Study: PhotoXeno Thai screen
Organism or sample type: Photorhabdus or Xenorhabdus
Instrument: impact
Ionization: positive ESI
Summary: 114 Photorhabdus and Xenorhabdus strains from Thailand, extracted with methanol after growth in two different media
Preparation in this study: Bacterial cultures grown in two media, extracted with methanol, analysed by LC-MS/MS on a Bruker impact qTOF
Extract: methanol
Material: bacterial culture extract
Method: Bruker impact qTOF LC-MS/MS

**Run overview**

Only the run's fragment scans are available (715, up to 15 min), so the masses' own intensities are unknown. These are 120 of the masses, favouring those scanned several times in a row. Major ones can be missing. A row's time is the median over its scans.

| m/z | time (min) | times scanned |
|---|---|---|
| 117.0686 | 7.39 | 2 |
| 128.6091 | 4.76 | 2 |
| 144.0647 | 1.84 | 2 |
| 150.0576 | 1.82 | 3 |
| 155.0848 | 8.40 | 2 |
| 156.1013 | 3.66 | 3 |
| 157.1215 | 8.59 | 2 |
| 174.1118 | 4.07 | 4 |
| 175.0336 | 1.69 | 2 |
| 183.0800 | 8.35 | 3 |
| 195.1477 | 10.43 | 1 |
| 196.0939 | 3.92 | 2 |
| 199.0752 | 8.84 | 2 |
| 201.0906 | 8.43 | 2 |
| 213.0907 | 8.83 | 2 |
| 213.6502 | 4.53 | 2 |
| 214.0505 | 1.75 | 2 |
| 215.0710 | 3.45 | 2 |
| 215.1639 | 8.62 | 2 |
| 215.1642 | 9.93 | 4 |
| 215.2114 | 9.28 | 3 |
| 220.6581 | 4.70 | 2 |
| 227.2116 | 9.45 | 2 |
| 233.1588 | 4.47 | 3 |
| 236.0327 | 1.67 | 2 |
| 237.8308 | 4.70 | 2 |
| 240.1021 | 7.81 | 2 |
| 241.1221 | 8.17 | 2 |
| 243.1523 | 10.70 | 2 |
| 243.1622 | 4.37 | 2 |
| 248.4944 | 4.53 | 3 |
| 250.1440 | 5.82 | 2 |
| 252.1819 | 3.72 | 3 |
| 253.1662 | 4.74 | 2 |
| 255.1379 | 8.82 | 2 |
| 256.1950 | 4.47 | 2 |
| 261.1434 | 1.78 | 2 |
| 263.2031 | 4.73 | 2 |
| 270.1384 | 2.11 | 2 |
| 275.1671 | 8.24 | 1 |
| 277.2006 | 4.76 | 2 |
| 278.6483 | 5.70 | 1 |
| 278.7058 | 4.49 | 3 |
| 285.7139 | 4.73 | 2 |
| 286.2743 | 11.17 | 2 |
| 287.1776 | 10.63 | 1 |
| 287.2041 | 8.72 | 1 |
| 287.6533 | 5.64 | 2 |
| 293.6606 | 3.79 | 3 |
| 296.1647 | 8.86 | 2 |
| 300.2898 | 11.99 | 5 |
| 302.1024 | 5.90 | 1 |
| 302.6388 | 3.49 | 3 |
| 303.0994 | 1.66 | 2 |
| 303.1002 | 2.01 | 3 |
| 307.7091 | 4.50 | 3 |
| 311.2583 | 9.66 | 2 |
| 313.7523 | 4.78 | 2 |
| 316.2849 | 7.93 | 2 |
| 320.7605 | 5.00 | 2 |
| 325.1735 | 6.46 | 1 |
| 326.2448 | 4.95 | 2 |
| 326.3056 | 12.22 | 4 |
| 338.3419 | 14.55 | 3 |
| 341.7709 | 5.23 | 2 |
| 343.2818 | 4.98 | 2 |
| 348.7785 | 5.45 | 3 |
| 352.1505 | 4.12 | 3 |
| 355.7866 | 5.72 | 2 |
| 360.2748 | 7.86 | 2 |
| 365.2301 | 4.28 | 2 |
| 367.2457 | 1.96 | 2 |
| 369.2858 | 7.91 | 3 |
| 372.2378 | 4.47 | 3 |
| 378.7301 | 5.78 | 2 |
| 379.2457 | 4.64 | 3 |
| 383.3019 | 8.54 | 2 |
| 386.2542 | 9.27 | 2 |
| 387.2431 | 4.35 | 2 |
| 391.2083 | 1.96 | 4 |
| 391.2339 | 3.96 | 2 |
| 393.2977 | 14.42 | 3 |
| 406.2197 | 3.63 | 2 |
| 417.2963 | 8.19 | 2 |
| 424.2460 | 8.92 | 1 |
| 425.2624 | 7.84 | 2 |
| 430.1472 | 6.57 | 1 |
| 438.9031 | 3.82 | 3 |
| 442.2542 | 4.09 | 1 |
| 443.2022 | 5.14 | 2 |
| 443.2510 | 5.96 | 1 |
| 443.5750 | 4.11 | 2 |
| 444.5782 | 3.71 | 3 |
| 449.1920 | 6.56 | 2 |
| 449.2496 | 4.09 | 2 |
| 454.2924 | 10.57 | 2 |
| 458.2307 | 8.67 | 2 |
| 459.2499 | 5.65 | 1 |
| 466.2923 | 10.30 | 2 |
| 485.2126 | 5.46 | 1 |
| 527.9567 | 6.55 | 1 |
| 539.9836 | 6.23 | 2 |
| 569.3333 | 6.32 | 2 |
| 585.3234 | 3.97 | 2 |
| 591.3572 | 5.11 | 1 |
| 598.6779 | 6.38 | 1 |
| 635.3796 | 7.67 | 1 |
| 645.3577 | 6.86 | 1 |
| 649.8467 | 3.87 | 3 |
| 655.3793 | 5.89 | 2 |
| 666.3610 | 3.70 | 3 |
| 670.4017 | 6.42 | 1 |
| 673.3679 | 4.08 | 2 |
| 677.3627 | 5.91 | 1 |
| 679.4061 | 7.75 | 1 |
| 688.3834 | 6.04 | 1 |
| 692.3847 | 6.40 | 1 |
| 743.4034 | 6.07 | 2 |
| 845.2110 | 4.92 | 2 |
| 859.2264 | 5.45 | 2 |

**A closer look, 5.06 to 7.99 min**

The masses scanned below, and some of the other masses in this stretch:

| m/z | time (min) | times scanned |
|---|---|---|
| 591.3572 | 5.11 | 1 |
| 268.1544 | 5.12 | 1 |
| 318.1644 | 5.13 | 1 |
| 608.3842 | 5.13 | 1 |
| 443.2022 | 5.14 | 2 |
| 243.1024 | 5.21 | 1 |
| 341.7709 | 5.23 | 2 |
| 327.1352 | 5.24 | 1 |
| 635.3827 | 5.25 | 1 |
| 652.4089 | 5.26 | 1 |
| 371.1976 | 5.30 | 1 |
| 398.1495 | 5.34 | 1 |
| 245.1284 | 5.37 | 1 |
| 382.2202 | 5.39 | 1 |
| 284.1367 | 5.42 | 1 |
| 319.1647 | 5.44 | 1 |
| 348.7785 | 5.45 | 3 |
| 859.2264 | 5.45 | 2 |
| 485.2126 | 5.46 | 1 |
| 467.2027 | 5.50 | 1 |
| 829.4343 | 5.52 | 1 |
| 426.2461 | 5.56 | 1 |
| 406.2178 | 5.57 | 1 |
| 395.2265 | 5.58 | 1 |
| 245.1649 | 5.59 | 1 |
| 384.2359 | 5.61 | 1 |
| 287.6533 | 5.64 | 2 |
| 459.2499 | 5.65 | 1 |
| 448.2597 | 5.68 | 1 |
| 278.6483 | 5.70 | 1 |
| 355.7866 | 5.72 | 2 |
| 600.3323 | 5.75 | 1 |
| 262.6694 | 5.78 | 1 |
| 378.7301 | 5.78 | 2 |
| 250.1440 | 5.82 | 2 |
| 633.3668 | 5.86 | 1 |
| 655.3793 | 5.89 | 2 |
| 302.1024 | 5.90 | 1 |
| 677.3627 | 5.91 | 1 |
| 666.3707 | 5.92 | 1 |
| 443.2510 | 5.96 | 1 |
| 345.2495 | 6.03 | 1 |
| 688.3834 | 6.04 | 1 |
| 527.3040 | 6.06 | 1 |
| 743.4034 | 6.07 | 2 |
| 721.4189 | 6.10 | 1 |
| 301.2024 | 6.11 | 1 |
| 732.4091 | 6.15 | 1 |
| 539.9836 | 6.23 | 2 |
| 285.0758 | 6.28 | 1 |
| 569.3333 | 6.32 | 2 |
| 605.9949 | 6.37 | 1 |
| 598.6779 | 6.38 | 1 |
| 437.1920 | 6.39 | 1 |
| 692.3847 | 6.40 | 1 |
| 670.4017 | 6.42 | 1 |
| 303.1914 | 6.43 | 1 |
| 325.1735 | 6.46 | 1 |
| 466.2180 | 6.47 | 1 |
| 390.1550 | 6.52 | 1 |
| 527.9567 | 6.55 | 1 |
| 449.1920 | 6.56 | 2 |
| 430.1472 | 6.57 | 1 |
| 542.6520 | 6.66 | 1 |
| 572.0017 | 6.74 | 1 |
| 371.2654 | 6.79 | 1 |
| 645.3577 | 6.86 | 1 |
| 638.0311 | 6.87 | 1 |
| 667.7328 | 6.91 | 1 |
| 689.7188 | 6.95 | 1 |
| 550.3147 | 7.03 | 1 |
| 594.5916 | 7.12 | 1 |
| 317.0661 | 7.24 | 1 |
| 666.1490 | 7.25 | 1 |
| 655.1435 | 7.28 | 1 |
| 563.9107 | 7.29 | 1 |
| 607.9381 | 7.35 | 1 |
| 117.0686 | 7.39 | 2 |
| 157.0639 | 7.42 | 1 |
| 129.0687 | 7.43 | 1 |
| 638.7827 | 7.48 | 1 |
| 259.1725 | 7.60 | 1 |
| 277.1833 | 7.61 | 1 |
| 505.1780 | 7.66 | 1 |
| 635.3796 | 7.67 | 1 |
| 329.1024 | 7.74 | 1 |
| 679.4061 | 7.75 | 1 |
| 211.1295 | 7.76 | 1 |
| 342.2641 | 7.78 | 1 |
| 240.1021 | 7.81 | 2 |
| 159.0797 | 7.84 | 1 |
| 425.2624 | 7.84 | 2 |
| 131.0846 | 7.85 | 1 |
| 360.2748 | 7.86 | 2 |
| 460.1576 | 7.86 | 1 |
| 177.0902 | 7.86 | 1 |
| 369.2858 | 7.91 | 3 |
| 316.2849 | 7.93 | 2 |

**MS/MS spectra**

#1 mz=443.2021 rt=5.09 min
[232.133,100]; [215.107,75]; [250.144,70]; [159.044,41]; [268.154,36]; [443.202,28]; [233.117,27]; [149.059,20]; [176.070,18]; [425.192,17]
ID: Likely Amicoumacin B, CC(C)CC(NC(=O)C(O)C(O)C(N)CC(=O)O)C(O)Cc1cccc(O)c1C(=O)O (C20H30N2O9, [M+H]+). (p = 0.74). Class: Carboxylic acids and derivatives.
Fragment ions:
149.059 C9H9O2+
159.044 C10H7O2+
176.070 C10H10NO2+
215.107 C14H15O2+
232.133 C14H18NO2+
233.117 C14H17O3+
250.144 C14H20NO3+
268.154 C14H22NO4+ (*NC(CC(C)C)C(O)Cc1cccc(O)c1C(=O)O)
425.192 C20H29N2O8+
443.202 C20H31N2O9+ (precursor)
Structure candidates for C20H30N2O9 [M+H]+, most likely first:
Amicoumacin B, CC(C)CC(NC(=O)C(O)C(O)C(N)CC(=O)O)C(O)Cc1cccc(O)c1C(=O)O 0.74
not listed 0.26

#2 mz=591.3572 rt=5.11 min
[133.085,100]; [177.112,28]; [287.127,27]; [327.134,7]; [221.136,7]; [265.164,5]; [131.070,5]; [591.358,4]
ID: The ion is C26H55O14+. (p = 0.93). Class: Organooxygen compounds.
Fragment ions:
131.070 C6H11O3+
133.085 C6H13O3+
177.112 C8H17O4+
221.136 C10H21O5+
265.164 C12H25O6+
287.127 C17H19O4+
591.358 C26H55O14+ (precursor)

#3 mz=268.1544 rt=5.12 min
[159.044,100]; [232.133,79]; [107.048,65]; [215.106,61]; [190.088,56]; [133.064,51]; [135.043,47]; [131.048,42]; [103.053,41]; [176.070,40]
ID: Losses from the precursor: 2 H2O to 232.133. Ranked ion formulas (unconfirmed): C14H22NO4+ 0.52. Assuming C14H22NO4+: fragments: 232.133 C14H18NO2+, 215.106 C14H15O2+, 135.043 C8H7O2+, 133.064 C9H9O+, 131.048 C9H7O+, 107.048 C7H7O+, 103.053 C8H7+. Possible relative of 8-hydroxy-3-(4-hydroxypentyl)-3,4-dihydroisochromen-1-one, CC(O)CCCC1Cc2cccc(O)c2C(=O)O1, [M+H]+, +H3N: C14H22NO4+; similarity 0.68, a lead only.

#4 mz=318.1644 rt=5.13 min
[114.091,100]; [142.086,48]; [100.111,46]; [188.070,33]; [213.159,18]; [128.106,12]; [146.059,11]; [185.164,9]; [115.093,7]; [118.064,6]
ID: Low-mass fragments fit 100.111 C6H14N+. Ranked ion formulas (unconfirmed): C13H24N3O6+ 0.10.

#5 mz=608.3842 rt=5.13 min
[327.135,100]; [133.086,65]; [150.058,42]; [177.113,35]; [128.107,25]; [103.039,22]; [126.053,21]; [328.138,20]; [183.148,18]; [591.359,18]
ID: Ion formula probably C26H58NO14+. (p = 0.62).
Fragment ions:
103.039 C4H7O3+
133.086 C6H13O3+
177.113 C8H17O4+
591.359 C26H55O14+

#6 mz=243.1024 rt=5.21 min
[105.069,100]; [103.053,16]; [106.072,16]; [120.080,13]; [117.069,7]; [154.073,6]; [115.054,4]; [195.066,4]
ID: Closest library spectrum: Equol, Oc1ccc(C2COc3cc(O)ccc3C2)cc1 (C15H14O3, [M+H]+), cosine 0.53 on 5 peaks; too weak to name it.

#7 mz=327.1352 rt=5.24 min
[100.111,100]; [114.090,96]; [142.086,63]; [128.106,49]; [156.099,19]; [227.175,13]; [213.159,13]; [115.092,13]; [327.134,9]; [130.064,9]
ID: Low-mass fragments fit 100.111 C6H14N+. Ranked ion formulas (unconfirmed): C15H23N2O4S+ 0.24.

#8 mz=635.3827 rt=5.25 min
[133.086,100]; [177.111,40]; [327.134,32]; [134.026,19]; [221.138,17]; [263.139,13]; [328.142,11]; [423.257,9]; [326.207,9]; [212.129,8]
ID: Likely HO-PEG14-OH, OCCOCCOCCOCCOCCOCCOCCOCCOCCOCCOCCOCCOCCOCCO (C28H58O15, [M+H]+). (p = 0.85). Class: Organooxygen compounds.
Fragment ions:
133.086 C6H13O3+ (*CCOCCOCCO)
177.111 C8H17O4+ (*CCOCCOCCOCCO)
221.138 C10H21O5+ (*CCOCCOCCOCCOCCO)
263.139 C19H19O+
Structure candidates for C28H58O15 [M+H]+, most likely first:
HO-PEG14-OH, OCCOCCOCCOCCOCCOCCOCCOCCOCCOCCOCCOCCOCCOCCO 0.85
not listed 0.15

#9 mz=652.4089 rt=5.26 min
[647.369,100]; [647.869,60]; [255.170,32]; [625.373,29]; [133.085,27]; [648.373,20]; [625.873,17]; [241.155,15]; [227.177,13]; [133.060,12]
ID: Elutes with scan 8, and the two masses fit one molecule, C28H58O15, as [M+H]+ there and [M+NH4]+ here. That would make the ion C28H62NO15+.

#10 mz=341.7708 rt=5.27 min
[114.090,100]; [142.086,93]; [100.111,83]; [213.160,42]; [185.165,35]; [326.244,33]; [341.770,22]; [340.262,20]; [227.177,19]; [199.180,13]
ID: Low-mass fragments fit 100.111 C6H14N+.

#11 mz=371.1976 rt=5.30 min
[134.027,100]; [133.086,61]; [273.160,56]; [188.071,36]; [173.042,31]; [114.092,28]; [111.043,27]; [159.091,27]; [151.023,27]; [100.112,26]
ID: Low-mass fragments fit 100.112 C6H14N+. Ranked ion formulas (unconfirmed): C18H31N2O4S+ 0.19.

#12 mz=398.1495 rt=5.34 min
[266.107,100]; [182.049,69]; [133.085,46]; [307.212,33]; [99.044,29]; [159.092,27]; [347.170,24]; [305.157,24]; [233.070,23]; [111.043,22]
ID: [M+H]+ of C16H23N5O5S; best candidate, uncertain: 2-Methylthioribosyl-trans-zeatin, CSc1nc(NCC=C(C)CO)c2ncn(C3OC(CO)C(O)C3O)c2n1. A better scan would help confirm this. (p = 0.62).
Fragment ions:
99.044 C5H7O2+
111.043 C6H7O2+
133.085 C6H13O3+
159.092 C10H11N2+
266.107 C11H16N5OS+
305.157 C15H21N4O3+
Structure candidates for C16H23N5O5S [M+H]+, most likely first:
2-Methylthioribosyl-trans-zeatin, CSc1nc(NCC=C(C)CO)c2ncn(C3OC(CO)C(O)C3O)c2n1 0.62
not listed 0.38

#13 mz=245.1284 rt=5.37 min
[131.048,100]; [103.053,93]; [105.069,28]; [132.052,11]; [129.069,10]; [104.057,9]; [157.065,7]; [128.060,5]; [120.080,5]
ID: Ion formula probably C14H17N2O2+. A better scan would help confirm this. (p = 0.65).
Fragment ions:
103.053 C8H7+
105.069 C8H9+
120.080 C8H10N+
129.069 C10H9+
131.048 C9H7O+
157.065 C11H9O+

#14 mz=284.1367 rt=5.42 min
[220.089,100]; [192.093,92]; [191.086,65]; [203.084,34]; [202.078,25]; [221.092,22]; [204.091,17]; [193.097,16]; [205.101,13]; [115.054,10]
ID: Reads as calcium adduct ion (CaC10H25N2O3Na+). (p = 0.52)

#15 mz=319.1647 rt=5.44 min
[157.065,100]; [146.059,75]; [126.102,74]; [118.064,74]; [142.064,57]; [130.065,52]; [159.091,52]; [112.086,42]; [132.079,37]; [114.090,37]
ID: Ranked ion formulas (unconfirmed): C17H23N2O4+ 0.15.

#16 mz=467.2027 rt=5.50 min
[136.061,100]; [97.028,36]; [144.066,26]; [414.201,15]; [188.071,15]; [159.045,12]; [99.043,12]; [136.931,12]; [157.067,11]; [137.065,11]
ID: Ion formula probably C22H31N2O9+. Another ion of the same compound would help confirm this. (p = 0.59).
Fragment ions:
97.028 C5H5O2+
99.043 C5H7O2+
136.061 C4H10NO4+
144.066 C6H10NO3+
159.045 C10H7O2+
188.071 C11H10NO2+

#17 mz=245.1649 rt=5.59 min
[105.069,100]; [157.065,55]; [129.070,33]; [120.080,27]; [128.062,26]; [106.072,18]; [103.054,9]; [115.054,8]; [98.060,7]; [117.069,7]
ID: Ranked ion formulas (unconfirmed): C15H21N2O+ 0.17.

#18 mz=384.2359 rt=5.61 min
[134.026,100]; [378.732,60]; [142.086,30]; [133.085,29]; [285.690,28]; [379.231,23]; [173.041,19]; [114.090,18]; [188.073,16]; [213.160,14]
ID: Not annotated.

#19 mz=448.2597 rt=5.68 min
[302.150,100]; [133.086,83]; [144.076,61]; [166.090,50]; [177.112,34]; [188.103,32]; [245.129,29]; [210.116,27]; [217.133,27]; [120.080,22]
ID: Ranked ion formulas (unconfirmed): C25H39NO4P+ 0.20.

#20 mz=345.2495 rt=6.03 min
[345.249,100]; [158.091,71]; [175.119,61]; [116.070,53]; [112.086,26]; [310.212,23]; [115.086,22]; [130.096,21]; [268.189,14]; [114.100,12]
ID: Ion C16H33N4O4+, likely [M+H]+ of C16H32N4O4; structure open. (p = 0.98).
Fragment ions:
112.086 C5H10N3+
114.100 C5H12N3+
115.086 C5H11N2O+
116.070 C5H10NO2+
130.096 C5H12N3O+
158.091 C6H12N3O2+
175.119 C6H15N4O2+
268.189 C15H26NO3+
310.212 C16H28N3O3+
345.249 C16H33N4O4+ (precursor)
Structure candidates for C16H32N4O4 [M+H]+, most likely first:
CCCCCCCC(O)CC(=O)NC(CCCNC(=N)N)C(=O)O (in silico) 0.21
not listed 0.79

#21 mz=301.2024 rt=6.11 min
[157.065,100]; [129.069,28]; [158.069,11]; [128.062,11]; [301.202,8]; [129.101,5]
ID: Ion formula probably C17H25N4O+. (p = 0.51).
Fragment ions:
129.069 C10H9+
129.101 C6H13N2O+
157.065 C11H9O+
301.202 C17H25N4O+ (precursor)

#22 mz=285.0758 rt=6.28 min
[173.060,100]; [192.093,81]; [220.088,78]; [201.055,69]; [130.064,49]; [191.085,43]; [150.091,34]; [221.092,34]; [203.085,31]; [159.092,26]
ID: Not annotated.

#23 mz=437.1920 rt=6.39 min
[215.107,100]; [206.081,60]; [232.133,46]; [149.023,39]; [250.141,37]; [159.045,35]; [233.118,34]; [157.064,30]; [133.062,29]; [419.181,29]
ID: Losses from the precursor: H2O to 419.181. Ranked ion formulas (unconfirmed): C22H30KN4O3+ 0.73; C21H29N2O8+ 0.09. If right, neutral C22H30N4O3, [M+K]+. Assuming C22H30KN4O3+: assigned ions: 419.181 C22H28KN4O2+, 250.141 C14H20NO3+, 232.133 C14H18NO2+, 215.107 C14H15O2+, 206.081 C11H12NO3+, 159.045 C10H7O2+, 157.064 C11H9O+.

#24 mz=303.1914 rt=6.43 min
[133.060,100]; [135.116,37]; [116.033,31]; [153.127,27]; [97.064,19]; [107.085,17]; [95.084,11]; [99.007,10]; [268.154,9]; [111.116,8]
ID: Ion C14H27N2O5+, likely [M+H]+ of C14H26N2O5; structure open. (p = 0.99). Class: Carboxylic acids and derivatives.
Fragment ions:
95.084 C7H11+
97.064 C6H9O+
99.007 C4H3O3+
107.085 C8H11+
111.116 C8H15+
116.033 C4H6NO3+
133.060 C4H9N2O3+
135.116 C10H15+
153.127 C10H17O+
268.154 C14H22NO4+

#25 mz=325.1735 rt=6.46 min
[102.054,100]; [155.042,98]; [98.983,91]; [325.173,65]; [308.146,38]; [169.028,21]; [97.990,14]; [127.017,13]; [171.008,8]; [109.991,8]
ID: Appears at about the same time as scan 24, and the two masses fit one molecule, C14H26N2O5, as [M+H]+ there and [M+Na]+ here. The ion is then C14H26N2NaO5+.
Fragment ions:
102.054 C4H8NO2+
308.146 C14H23NNaO5+
325.173 C14H26N2NaO5+ (precursor)
Structure candidates for C14H26N2O5 [M+Na]+, most likely first:
3-hydroxydecanoyl asparagine, CCCCCCCC(O)CC(=O)NC(CC(N)=O)C(=O)O (in silico) 0.15
not listed 0.85

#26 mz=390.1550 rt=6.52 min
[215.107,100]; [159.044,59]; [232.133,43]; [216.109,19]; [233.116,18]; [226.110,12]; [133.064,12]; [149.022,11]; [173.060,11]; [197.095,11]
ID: Ion C20H24NO7+, likely [M+H]+ of C20H23NO7; structure open. (p = 0.91).
Fragment ions:
133.064 C9H9O+
149.022 C8H5O3+
159.044 C10H7O2+
173.060 C11H9O2+
197.095 C14H13O+
215.107 C14H15O2+
232.133 C14H18NO2+
233.116 C14H17O3+
Structure candidates for C20H23NO7 [M+H]+, most likely first:
AI-77-F, CC(C)CC(NC(=O)C(O)C1C=CC(=O)O1)C1Cc2cccc(O)c2C(=O)O1 0.51
not listed 0.49

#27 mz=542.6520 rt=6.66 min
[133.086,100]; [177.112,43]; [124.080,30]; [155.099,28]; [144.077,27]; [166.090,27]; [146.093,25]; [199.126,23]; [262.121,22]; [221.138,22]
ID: Not annotated.

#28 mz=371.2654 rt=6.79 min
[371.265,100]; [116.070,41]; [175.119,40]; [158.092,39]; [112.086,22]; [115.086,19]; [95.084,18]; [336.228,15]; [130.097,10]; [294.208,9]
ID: Ion C18H35N4O4+, likely [M+H]+ of C18H34N4O4; structure open. (p = 0.93).
Fragment ions:
95.084 C7H11+
112.086 C5H10N3+
115.086 C5H11N2O+
116.070 C5H10NO2+
130.097 C5H12N3O+
158.092 C6H12N3O2+
175.119 C6H15N4O2+
294.208 C17H28NO3+
336.228 C18H30N3O3+
371.265 C18H35N4O4+ (precursor)

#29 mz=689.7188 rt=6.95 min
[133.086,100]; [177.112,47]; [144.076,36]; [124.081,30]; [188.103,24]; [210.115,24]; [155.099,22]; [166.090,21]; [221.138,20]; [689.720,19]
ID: No confident match or formula.

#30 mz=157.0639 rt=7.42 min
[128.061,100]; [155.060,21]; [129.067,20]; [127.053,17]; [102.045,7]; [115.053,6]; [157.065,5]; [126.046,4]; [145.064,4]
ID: The ion is C11H9O+. (p = 1.00).
Fragment ions:
115.053 C9H7+
127.053 C10H7+

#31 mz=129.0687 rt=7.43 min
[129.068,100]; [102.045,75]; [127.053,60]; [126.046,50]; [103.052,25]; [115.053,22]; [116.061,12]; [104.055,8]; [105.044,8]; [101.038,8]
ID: The ion is C10H9+. (p = 1.00).
Fragment ions:
101.038 C8H5+
103.052 C8H7+
115.053 C9H7+
129.068 C10H9+ (precursor)

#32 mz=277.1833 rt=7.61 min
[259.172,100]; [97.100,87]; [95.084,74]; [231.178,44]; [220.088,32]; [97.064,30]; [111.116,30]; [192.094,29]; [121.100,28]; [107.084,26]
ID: Ion C14H29O3S+, likely [M+H]+ of C14H28O3S; structure open. (p = 0.99).
Fragment ions:
95.084 C7H11+
97.064 C6H9O+
97.100 C7H13+
107.084 C8H11+
111.116 C8H15+
121.100 C9H13+
231.178 C13H27OS+
259.172 C14H27O2S+

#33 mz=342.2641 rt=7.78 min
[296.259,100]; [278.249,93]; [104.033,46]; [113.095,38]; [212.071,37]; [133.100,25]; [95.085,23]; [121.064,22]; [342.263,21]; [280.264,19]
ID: The ion is C19H36NO4+. (p = 0.99).
Fragment ions:
95.085 C7H11+
104.033 C3H6NO3+
113.095 C7H13O+
121.064 C8H9O+
133.100 C10H13+
278.249 C18H32NO+
280.264 C18H34NO+
296.259 C18H34NO2+
342.263 C19H36NO4+ (precursor)

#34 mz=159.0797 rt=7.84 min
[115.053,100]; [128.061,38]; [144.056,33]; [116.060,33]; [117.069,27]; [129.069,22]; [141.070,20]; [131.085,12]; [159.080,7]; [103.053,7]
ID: The ion is C11H11O+. (p = 1.00).
Fragment ions:
103.053 C8H7+
115.053 C9H7+
117.069 C9H9+
129.069 C10H9+
131.085 C10H11+
141.070 C11H9+
159.080 C11H11O+ (precursor)

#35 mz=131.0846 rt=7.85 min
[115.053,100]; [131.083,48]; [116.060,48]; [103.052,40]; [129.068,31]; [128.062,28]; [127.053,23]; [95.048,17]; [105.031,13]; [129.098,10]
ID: The ion is C10H11+. (p = 1.00).
Fragment ions:
103.052 C8H7+
115.053 C9H7+

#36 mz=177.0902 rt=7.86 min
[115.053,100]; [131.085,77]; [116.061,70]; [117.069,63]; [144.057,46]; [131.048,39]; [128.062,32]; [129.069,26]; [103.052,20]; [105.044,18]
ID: The ion is C11H13O2+. (p = 0.99).
Fragment ions:
103.052 C8H7+
115.053 C9H7+
117.069 C9H9+
129.069 C10H9+
131.048 C9H7O+
131.085 C10H11+

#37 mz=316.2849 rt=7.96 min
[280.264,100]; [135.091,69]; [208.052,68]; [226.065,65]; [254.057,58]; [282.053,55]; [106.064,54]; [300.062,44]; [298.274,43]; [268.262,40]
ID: Losses from the precursor: H2O to 298.274, 2 H2O to 280.264.

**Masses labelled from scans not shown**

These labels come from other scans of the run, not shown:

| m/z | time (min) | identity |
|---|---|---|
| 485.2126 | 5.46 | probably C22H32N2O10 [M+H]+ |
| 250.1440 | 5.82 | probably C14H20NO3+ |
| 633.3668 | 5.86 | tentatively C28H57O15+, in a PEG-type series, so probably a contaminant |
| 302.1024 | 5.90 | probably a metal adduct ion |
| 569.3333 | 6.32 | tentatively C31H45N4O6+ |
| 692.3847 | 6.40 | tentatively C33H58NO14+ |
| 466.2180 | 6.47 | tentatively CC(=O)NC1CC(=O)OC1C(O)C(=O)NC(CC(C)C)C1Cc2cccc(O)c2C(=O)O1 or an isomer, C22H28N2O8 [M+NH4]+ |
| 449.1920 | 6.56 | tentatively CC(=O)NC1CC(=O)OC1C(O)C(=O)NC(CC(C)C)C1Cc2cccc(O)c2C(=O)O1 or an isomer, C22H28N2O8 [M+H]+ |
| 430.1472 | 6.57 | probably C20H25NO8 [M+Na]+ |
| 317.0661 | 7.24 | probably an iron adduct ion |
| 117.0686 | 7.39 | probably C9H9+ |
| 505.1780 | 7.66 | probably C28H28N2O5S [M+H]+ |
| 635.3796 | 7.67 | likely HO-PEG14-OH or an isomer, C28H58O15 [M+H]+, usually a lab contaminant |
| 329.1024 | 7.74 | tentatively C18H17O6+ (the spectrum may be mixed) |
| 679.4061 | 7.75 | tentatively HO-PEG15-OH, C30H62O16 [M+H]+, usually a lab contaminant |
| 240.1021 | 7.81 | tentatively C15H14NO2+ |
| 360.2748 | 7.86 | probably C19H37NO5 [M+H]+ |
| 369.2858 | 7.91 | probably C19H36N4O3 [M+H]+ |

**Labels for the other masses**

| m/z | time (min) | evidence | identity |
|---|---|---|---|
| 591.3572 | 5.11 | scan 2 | C26H55O14+ |
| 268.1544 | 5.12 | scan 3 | unassigned |
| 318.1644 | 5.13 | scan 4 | unassigned |
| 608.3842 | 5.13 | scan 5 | tentatively C26H58NO14+ |
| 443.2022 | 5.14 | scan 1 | likely Amicoumacin B, C20H30N2O9 [M+H]+ |
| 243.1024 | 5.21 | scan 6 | unassigned |
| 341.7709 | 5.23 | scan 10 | unassigned |
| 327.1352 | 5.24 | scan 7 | unassigned |
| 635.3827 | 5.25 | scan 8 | likely HO-PEG14-OH, C28H58O15 [M+H]+, usually a lab contaminant |
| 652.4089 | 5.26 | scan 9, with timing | probably [M+NH4]+ of the molecule that gives 635.3827 (likely HO-PEG14-OH), usually a lab contaminant |
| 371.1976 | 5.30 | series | likely a PEG-type polymer or detergent, one of a series with steps of C2H4O |
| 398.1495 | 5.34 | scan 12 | tentatively 2-Methylthioribosyl-trans-zeatin, C16H23N5O5S [M+H]+ |
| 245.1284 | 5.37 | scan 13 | tentatively C14H17N2O2+ |
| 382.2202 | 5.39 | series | likely a PEG-type polymer or detergent, one of a series with steps of C2H4O |
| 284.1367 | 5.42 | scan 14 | probably a calcium adduct ion |
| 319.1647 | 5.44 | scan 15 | unassigned |
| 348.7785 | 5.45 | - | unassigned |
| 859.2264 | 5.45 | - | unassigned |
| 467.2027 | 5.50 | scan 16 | tentatively C22H31N2O9+ |
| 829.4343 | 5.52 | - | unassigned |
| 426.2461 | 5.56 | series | likely a PEG-type polymer or detergent, one of a series with steps of C2H4O |
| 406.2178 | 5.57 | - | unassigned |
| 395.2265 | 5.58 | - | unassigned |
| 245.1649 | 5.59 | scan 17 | unassigned |
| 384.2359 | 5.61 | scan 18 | unassigned |
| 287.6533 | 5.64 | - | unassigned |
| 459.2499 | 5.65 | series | likely a PEG-type polymer or detergent, one of a series with steps of C2H4O |
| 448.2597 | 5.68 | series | likely a PEG-type polymer or detergent, one of a series with steps of C2H4O |
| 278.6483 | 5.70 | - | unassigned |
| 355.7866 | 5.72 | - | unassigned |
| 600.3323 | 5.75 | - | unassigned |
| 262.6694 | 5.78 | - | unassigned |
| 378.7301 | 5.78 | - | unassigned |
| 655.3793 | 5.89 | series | likely a PEG-type polymer or detergent, one of a series with steps of C2H4O |
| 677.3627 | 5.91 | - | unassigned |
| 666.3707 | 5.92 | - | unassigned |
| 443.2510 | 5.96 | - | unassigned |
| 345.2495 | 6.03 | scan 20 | probably C16H32N4O4 [M+H]+ |
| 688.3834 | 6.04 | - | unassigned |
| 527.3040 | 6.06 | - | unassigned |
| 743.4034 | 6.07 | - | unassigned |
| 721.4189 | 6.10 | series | likely a PEG-type polymer or detergent, one of a series with steps of C2H4O |
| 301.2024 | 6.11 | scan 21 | tentatively C17H25N4O+ |
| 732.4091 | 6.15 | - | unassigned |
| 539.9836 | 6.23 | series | likely a PEG-type polymer or detergent, one of a series with steps of C2H4O |
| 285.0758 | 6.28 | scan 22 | unassigned |
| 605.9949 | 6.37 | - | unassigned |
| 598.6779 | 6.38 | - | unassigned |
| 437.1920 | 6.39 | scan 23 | unassigned |
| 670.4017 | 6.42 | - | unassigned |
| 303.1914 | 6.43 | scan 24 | probably C14H26N2O5 [M+H]+ |
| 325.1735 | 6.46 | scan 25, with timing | probably [M+Na]+ of the molecule that gives 303.1914 (C14H26N2O5) |
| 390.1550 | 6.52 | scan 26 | probably C20H23NO7 [M+H]+ |
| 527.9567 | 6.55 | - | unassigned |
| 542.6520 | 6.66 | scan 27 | unassigned |
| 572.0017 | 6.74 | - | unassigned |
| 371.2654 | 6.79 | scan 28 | probably C18H34N4O4 [M+H]+ |
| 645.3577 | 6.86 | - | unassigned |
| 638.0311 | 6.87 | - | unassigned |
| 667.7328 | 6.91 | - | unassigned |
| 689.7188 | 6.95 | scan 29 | unassigned |
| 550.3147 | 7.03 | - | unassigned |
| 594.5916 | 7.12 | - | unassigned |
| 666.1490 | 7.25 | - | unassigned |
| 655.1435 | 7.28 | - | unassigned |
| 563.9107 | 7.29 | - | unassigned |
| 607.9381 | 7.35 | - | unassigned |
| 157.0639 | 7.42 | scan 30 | C11H9O+ |
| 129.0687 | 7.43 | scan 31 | C10H9+ |
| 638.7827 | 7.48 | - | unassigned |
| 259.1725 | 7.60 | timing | probably [M+H-H2O]+ of the molecule that gives 277.1833 (C14H28O3S) |
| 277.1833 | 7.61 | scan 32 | probably C14H28O3S [M+H]+ |
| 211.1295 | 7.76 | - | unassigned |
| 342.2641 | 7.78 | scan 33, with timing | probably [M+H-H2O]+ of the molecule that gives 360.2748 (C19H37NO5) |
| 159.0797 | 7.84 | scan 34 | C11H11O+ |
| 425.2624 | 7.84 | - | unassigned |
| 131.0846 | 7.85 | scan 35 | C10H11+ |
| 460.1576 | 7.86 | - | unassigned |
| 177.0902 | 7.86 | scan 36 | C11H13O2+ |
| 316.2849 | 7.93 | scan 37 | unassigned |

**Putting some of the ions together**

- At 5.25 min, 2 masses probably come from one molecule, likely HO-PEG14-OH (C28H58O15), usually a lab contaminant: 635.3827 [M+H]+ and 652.4089 [M+NH4]+.
- At 6.43 min, 2 masses probably come from one molecule, C14H26N2O5: 303.1914 [M+H]+ and 325.1735 [M+Na]+.
- At 7.61 min, 2 masses probably come from one molecule, C14H28O3S: 277.1833 [M+H]+ and 259.1725 [M+H-H2O]+.
- At 7.86 min, 2 masses probably come from one molecule, C19H37NO5: 360.2748 [M+H]+ and 342.2641 [M+H-H2O]+.